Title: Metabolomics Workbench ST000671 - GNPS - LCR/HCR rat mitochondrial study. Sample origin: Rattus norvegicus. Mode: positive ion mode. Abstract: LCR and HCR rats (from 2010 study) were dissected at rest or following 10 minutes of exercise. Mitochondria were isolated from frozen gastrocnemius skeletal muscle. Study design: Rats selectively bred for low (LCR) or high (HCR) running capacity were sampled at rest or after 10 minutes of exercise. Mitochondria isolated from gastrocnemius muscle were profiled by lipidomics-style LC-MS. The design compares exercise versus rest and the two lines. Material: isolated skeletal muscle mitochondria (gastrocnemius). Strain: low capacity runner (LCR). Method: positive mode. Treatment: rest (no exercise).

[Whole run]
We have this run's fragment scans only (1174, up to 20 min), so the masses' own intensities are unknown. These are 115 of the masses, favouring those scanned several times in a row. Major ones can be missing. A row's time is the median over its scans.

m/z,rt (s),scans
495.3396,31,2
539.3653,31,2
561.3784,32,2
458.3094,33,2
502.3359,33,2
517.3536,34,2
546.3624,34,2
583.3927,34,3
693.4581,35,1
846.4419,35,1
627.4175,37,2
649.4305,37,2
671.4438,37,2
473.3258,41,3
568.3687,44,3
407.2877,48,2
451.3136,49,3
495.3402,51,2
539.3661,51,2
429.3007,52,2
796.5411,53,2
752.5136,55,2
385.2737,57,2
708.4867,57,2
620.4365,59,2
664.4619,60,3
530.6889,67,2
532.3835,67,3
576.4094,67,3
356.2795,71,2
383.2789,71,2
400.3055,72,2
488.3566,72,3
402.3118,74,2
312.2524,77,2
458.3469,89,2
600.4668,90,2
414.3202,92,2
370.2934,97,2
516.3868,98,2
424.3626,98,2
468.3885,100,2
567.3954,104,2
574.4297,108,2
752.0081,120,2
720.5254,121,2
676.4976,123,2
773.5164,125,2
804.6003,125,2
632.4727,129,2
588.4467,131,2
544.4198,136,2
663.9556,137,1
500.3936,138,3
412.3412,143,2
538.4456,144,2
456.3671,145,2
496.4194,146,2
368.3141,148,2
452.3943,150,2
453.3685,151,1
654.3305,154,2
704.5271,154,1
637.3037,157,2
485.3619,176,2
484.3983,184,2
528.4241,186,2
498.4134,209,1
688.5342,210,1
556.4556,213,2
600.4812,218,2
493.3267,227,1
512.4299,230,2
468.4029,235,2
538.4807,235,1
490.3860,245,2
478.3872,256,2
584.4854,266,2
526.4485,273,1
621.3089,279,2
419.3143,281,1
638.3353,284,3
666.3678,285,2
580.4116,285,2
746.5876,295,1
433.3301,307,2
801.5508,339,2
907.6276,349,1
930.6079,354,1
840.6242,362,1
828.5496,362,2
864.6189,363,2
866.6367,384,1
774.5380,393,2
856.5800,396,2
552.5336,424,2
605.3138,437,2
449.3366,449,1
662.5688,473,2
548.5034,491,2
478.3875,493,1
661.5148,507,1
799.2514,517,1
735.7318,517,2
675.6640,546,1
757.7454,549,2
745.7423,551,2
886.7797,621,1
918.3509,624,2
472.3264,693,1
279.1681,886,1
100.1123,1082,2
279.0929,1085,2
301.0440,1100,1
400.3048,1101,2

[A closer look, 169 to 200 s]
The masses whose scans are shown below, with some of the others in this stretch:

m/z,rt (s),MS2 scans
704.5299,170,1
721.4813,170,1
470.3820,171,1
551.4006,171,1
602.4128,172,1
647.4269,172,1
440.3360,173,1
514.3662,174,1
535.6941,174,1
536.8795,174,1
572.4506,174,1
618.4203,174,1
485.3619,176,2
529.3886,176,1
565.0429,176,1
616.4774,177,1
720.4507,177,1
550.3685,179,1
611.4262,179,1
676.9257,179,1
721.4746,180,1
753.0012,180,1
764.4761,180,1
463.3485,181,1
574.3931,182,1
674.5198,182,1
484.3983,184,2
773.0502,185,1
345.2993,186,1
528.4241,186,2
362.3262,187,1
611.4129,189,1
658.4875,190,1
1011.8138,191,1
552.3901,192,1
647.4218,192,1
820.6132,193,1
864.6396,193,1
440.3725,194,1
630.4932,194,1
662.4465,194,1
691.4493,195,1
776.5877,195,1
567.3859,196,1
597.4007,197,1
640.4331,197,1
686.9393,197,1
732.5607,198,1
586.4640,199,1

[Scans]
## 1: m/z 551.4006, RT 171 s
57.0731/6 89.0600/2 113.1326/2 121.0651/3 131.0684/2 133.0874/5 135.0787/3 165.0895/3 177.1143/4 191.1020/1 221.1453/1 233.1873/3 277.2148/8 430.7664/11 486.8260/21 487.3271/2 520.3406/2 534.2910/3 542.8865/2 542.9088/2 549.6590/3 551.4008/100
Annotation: Small ions: 121.0651 C8H9O+, 113.1326 C8H17+, 89.0600 C4H9O2+. No confident formula. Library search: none.

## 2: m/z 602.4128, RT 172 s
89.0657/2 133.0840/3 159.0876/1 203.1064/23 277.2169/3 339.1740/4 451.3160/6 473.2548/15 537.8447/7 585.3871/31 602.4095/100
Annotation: Losses from the precursor: NH3 to 585.3871. Ranked ion formulas (unconfirmed): C34H56N3O6+, score 0.41. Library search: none.

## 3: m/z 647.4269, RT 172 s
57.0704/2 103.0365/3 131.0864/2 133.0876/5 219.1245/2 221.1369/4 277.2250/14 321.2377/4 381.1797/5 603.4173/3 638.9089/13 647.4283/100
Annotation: Small ions: 131.0864 C10H11+, 57.0704 C4H9+. No confident formula. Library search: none.

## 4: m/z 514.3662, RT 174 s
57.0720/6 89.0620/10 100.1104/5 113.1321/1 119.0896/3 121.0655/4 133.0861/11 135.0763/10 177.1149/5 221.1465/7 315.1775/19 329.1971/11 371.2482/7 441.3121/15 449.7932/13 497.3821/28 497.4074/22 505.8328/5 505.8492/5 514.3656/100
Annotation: Small ions: 133.0861 C6H13O3+, 121.0655 C8H9O+. Often a marker: 133.0861 (polyethylene glycol unit); isomers are possible. No confident formula. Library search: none.

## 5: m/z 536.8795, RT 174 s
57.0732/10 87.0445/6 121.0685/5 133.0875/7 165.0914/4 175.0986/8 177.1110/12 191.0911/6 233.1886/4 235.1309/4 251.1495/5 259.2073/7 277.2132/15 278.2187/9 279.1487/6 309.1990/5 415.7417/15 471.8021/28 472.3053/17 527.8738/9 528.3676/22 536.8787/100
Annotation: Small ions: 87.0445 C4H7O2+. No confident formula. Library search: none.

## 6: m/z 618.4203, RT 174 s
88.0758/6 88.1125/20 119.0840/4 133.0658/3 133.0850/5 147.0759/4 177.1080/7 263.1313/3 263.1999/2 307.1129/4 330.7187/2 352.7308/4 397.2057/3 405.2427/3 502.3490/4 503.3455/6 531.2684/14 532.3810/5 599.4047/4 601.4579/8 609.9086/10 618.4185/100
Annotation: Small ions: 147.0759 C5H11N2O3+, 88.1125 C5H14N+, 88.0758 C4H10NO+. No confident formula. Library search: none.

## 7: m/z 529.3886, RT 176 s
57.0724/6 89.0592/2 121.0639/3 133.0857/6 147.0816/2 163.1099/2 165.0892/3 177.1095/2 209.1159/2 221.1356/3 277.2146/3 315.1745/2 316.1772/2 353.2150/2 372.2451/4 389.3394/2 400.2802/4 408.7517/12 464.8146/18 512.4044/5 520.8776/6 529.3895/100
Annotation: Small ions: 89.0592 C4H9O2+. No confident formula. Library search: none.

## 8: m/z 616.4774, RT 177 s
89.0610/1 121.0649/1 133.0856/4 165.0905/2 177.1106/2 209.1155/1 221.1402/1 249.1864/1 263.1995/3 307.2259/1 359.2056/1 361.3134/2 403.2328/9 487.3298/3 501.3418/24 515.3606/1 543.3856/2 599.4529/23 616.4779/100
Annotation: Likely formula C34H62O8 ([M+NH4]+, ion C34H66NO8+). Likely class: Benzene and substituted derivatives.
Annotated peaks: 616.4779: C34H66NO8+ precursor | 599.4529: C34H63O8+ (NH3 lost) | 515.3606: C28H51O8+ | 501.3418: C27H49O8+ | 403.2328: C20H35O8+ | 359.2056: C18H31O7+ | 307.2259: C19H31O3+ | 263.1995: C17H27O2+ | 249.1864: C16H25O2+ | 165.0905: C10H13O2+ | 121.0649: C8H9O+

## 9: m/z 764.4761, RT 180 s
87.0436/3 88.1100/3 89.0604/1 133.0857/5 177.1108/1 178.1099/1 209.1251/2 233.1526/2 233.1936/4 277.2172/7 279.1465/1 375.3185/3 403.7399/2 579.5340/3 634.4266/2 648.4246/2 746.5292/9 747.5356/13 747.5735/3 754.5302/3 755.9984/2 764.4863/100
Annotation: Small ions: 89.0604 C4H9O2+, 87.0436 C4H7O2+. No confident formula. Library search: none.

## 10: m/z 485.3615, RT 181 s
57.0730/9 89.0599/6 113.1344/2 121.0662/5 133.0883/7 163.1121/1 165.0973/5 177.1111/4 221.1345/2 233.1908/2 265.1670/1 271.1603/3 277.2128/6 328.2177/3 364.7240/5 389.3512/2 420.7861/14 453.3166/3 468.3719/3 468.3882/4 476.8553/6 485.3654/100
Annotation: Small ions: 163.1121 C11H15O+, 89.0599 C4H9O2+. Often a marker: 89.0599 (polyethylene glycol unit); isomers are possible. No confident formula. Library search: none.

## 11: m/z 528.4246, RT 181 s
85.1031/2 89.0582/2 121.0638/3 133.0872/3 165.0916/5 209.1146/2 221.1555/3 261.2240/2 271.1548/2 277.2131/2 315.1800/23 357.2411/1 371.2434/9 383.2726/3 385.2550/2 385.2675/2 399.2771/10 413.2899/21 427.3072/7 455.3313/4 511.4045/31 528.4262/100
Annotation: Likely formula C30H54O6 ([M+NH4]+, ion C30H58NO6+). A better scan would help confirm this.
Annotated peaks: 528.4262: C30H58NO6+ precursor | 427.3072: C24H43O6+ | 413.2899: C23H41O6+ | 371.2434: C20H35O6+ | 315.1800: C16H27O6+ | 271.1548: C14H23O5+ | 165.0916: C10H13O2+

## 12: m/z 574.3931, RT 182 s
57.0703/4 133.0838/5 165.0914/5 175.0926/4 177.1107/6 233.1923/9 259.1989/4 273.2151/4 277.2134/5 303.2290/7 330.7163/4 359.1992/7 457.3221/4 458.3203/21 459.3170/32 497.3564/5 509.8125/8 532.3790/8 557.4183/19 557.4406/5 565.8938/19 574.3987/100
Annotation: Small ions: 57.0703 C4H9+. No confident formula. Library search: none.

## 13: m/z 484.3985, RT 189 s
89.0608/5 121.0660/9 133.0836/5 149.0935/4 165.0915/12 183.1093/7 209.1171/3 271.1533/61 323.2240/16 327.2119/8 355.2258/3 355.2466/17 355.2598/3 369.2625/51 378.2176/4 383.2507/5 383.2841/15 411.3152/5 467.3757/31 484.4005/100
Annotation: Composition C28H54NO5+; not identified further. A better scan would help confirm this.
Annotated peaks: 484.4005: C28H54NO5+ precursor | 467.3757: C28H51O5+ (NH3 lost) | 369.2625: C21H37O5+ | 355.2466: C20H35O5+ | 271.1533: C14H23O5+ | 209.1171: C12H17O3+ | 165.0915: C10H13O2+

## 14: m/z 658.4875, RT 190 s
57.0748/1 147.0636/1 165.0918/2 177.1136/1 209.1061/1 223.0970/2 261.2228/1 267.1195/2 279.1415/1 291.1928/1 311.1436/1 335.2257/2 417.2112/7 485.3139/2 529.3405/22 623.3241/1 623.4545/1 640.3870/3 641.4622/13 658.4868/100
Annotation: Losses from the precursor: NH3 to 641.4622. Small ions: 165.0918 C10H13O2+. No confident formula. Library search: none.

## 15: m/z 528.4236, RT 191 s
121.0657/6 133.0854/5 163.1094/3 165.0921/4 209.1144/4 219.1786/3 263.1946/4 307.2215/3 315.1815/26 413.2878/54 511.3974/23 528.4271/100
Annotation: Losses from the precursor: NH3 to 511.3974. Small ions: 121.0657 C8H9O+. No confident formula. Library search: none.

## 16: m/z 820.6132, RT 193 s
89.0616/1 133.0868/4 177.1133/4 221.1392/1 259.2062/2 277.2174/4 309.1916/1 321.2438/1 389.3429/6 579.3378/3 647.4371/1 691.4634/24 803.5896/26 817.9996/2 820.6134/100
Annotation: Likely formula C44H82O12 ([M+NH4]+, ion C44H86NO12+).
Ranked candidates for C44H82O12 [M+NH4]+: CC(C)(C)CC(C)(C)c1ccc(OCCOCCOCCOCCOCCOCCOCCOCCOCCOCCOCCO)c(C(C)(C)CC(C)(C)C)c1 (in silico): 15% | none of these: 85%
Annotated peaks: 820.6134: C44H86NO12+ precursor | 803.5896: C44H83O12+ (NH3 lost) | 691.4634: C36H67O12+ | 647.4371: C34H63O11+ | 579.3378: C28H51O12+ | 389.3429: C26H45O2+ | 321.2438: C20H33O3+ | 309.1916: C14H29O7+ | 277.2174: C18H29O2+ | 259.2062: C18H27O+

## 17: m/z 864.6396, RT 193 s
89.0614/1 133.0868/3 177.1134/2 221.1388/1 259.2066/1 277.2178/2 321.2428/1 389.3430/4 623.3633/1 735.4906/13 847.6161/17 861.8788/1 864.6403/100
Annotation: Likely formula C46H86O13 ([M+NH4]+, ion C46H90NO13+).
Ranked candidates for C46H86O13 [M+NH4]+: CC(C)(C)CC(C)(C)c1ccc(OCCOCCOCCOCCOCCOCCOCCOCCOCCOCCOCCOCCO)c(C(C)(C)CC(C)(C)C)c1 (in silico): 19% | none of these: 81%
Annotated peaks: 864.6403: C46H90NO13+ precursor | 847.6161: C46H87O13+ (NH3 lost) | 735.4906: C38H71O13+ | 623.3633: C30H55O13+ | 389.3430: C26H45O2+ | 321.2428: C20H33O3+ | 277.2178: C18H29O2+ | 259.2066: C18H27O+

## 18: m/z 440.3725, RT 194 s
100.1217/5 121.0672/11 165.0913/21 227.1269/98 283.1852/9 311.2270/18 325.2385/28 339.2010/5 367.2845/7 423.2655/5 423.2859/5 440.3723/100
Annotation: Ranked ion formulas (unconfirmed): C26H50NO4+, score 0.74. If right, neutral C26H49NO4, [M+H]+. Assuming C26H50NO4+: fragment formulas: 367.2845 C22H39O4+, 325.2385 C19H33O4+, 227.1269 C12H19O4+, 165.0913 C10H13O2+. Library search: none.

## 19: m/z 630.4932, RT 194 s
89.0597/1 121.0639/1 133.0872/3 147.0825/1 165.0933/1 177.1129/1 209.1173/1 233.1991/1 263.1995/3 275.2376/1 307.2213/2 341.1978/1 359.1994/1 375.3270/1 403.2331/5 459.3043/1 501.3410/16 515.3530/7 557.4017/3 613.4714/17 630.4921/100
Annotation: Losses from the precursor: NH3 to 613.4714. Small ions: 89.0597 C4H9O2+. No confident formula. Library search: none.

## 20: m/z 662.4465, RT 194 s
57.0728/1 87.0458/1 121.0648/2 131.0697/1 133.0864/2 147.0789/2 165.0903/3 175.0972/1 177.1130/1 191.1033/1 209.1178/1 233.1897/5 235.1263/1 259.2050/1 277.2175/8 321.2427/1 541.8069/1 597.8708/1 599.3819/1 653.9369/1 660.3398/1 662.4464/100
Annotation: Likely formula C34H60O11 ([M+NH4]+, ion C34H64NO11+).
Ranked candidates for C34H60O11 [M+NH4]+: CCCCCCCCc1ccc(OCCOCCOCCOCCOCCOCCOCCOCCOCCC(=O)OC)cc1: 41% | CCCCCCCCc1ccc(OCCOCCOCCOCCOCCOCCOCCOCCOCCOC(C)=O)cc1: 8% | CCCCCCCCc1ccc(OCCOCCOCCOCCOCCOCCOCCOCCOCCOCC=O)cc1: 4% | COC(=O)CCOCCOCCOCCOCCOCCOCCOCCOCCOc1ccc(C(C)(C)CC(C)(C)C)cc1 (in silico): 3% | none of these: 44%
Annotated peaks: 662.4464: C34H64NO11+ precursor | 599.3819: C32H55O10+ | 321.2427: C20H33O3+ | 277.2175: C18H29O2+ | 259.2050: C18H27O+ | 233.1897: C16H25O+ | 209.1178: C12H17O3+ | 177.1130: C8H17O4+ | 175.0972: C8H15O4+ | 165.0903: C10H13O2+ | 133.0864: C6H13O3+ | 131.0697: C6H11O3+ | 121.0648: C8H9O+

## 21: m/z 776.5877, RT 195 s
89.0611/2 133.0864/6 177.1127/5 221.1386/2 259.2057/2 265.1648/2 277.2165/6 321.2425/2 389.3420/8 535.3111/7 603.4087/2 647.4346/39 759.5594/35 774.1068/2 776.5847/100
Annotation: Ion formula probably C42H82NO11+.
Ranked candidates for C42H78O11 [M+NH4]+: CC(C)(C)CC(C)(C)c1ccc(OCCOCCOCCOCCOCCOCCOCCOCCOCCOCCO)c(C(C)(C)CC(C)(C)C)c1 (in silico): 17% | none of these: 83%
Annotated peaks: 776.5847: C42H82NO11+ precursor | 759.5594: C42H79O11+ (NH3 lost) | 647.4346: C34H63O11+ | 603.4087: C32H59O10+ | 535.3111: C26H47O11+ | 389.3420: C26H45O2+ | 321.2425: C20H33O3+ | 277.2165: C18H29O2+ | 265.1648: C12H25O6+ | 259.2057: C18H27O+

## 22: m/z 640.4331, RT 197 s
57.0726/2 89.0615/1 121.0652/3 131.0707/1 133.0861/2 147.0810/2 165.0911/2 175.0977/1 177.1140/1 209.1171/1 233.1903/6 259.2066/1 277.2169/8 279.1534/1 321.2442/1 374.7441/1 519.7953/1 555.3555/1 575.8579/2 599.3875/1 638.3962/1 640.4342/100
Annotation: Small ions: 133.0861 C6H13O3+, 131.0707 C6H11O3+, 121.0652 C8H9O+. Often a marker: 133.0861 (polyethylene glycol unit); isomers are possible. Ranked ion formulas (unconfirmed): C42H58NO4+, score 0.26. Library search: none.

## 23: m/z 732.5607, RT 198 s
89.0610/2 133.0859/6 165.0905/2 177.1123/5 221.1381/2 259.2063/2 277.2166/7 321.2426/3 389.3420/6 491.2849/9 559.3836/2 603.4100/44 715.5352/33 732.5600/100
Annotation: Ion formula probably C40H78NO10+. Likely class: Benzene and substituted derivatives.
Annotated peaks: 732.5600: C40H78NO10+ precursor | 715.5352: C40H75O10+ (NH3 lost) | 603.4100: C32H59O10+ | 559.3836: C30H55O9+ | 491.2849: C24H43O10+ | 389.3420: C26H45O2+ | 321.2426: C20H33O3+ | 277.2166: C18H29O2+ | 259.2063: C18H27O+ | 165.0905: C10H13O2+

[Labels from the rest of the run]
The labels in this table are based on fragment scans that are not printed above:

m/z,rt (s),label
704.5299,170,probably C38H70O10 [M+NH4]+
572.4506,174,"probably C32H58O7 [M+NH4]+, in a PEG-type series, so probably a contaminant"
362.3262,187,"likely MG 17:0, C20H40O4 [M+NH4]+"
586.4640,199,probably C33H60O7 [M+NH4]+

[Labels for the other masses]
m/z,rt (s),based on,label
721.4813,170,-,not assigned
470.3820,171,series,"probably an ethoxylated polymer, in a series 44.026 Da apart in neutral mass"
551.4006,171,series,"probably an ethoxylated polymer, in a series 44.026 Da apart in neutral mass"
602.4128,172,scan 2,not assigned
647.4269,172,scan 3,not assigned
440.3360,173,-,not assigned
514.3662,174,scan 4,not assigned
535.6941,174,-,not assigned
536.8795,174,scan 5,not assigned
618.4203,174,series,"probably an ethoxylated polymer, in a series 44.026 Da apart in neutral mass"
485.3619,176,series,"probably an ethoxylated polymer, in a series 44.026 Da apart in neutral mass"
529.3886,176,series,"probably an ethoxylated polymer, in a series 44.026 Da apart in neutral mass"
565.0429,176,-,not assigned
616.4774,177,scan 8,"probably C34H62O8 [M+NH4]+, in a PEG-type series, so probably a contaminant"
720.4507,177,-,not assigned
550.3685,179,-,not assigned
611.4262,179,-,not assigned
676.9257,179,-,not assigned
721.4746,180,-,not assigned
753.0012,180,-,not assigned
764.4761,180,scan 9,not assigned
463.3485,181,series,"probably an ethoxylated polymer, in a series 44.026 Da apart in neutral mass"
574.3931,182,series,"probably an ethoxylated polymer, in a series 44.026 Da apart in neutral mass"
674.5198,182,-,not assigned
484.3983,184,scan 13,"probably C28H54NO5+, in a PEG-type series, so probably a contaminant"
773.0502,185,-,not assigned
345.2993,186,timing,probably [M+H]+ of the molecule that gives 362.3262 (likely MG 17:0)
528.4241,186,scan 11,"probably C30H54O6 [M+NH4]+, in a PEG-type series, so probably a contaminant"
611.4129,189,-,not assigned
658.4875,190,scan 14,not assigned
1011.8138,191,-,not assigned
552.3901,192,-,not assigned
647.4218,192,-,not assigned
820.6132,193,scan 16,"probably C44H82O12 [M+NH4]+, in a PEG-type series, so probably a contaminant"
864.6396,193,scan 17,"probably C46H86O13 [M+NH4]+, in a PEG-type series, so probably a contaminant"
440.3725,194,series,"probably an ethoxylated polymer, in a series 44.026 Da apart in neutral mass"
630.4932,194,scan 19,not assigned
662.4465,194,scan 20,"probably C34H60O11 [M+NH4]+, in a PEG-type series, so probably a contaminant"
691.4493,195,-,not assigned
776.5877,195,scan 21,"tentatively C42H82NO11+, in a PEG-type series, so probably a contaminant"
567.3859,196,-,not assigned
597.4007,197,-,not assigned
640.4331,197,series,"probably an ethoxylated polymer, in a series 44.026 Da apart in neutral mass"
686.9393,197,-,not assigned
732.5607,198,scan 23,"tentatively C40H78NO10+, in a PEG-type series, so probably a contaminant"

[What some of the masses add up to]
- At 187 s, 2 masses probably come from one molecule, likely MG 17:0 (C20H40O4): 362.3262 [M+NH4]+ and 345.2993 [M+H]+.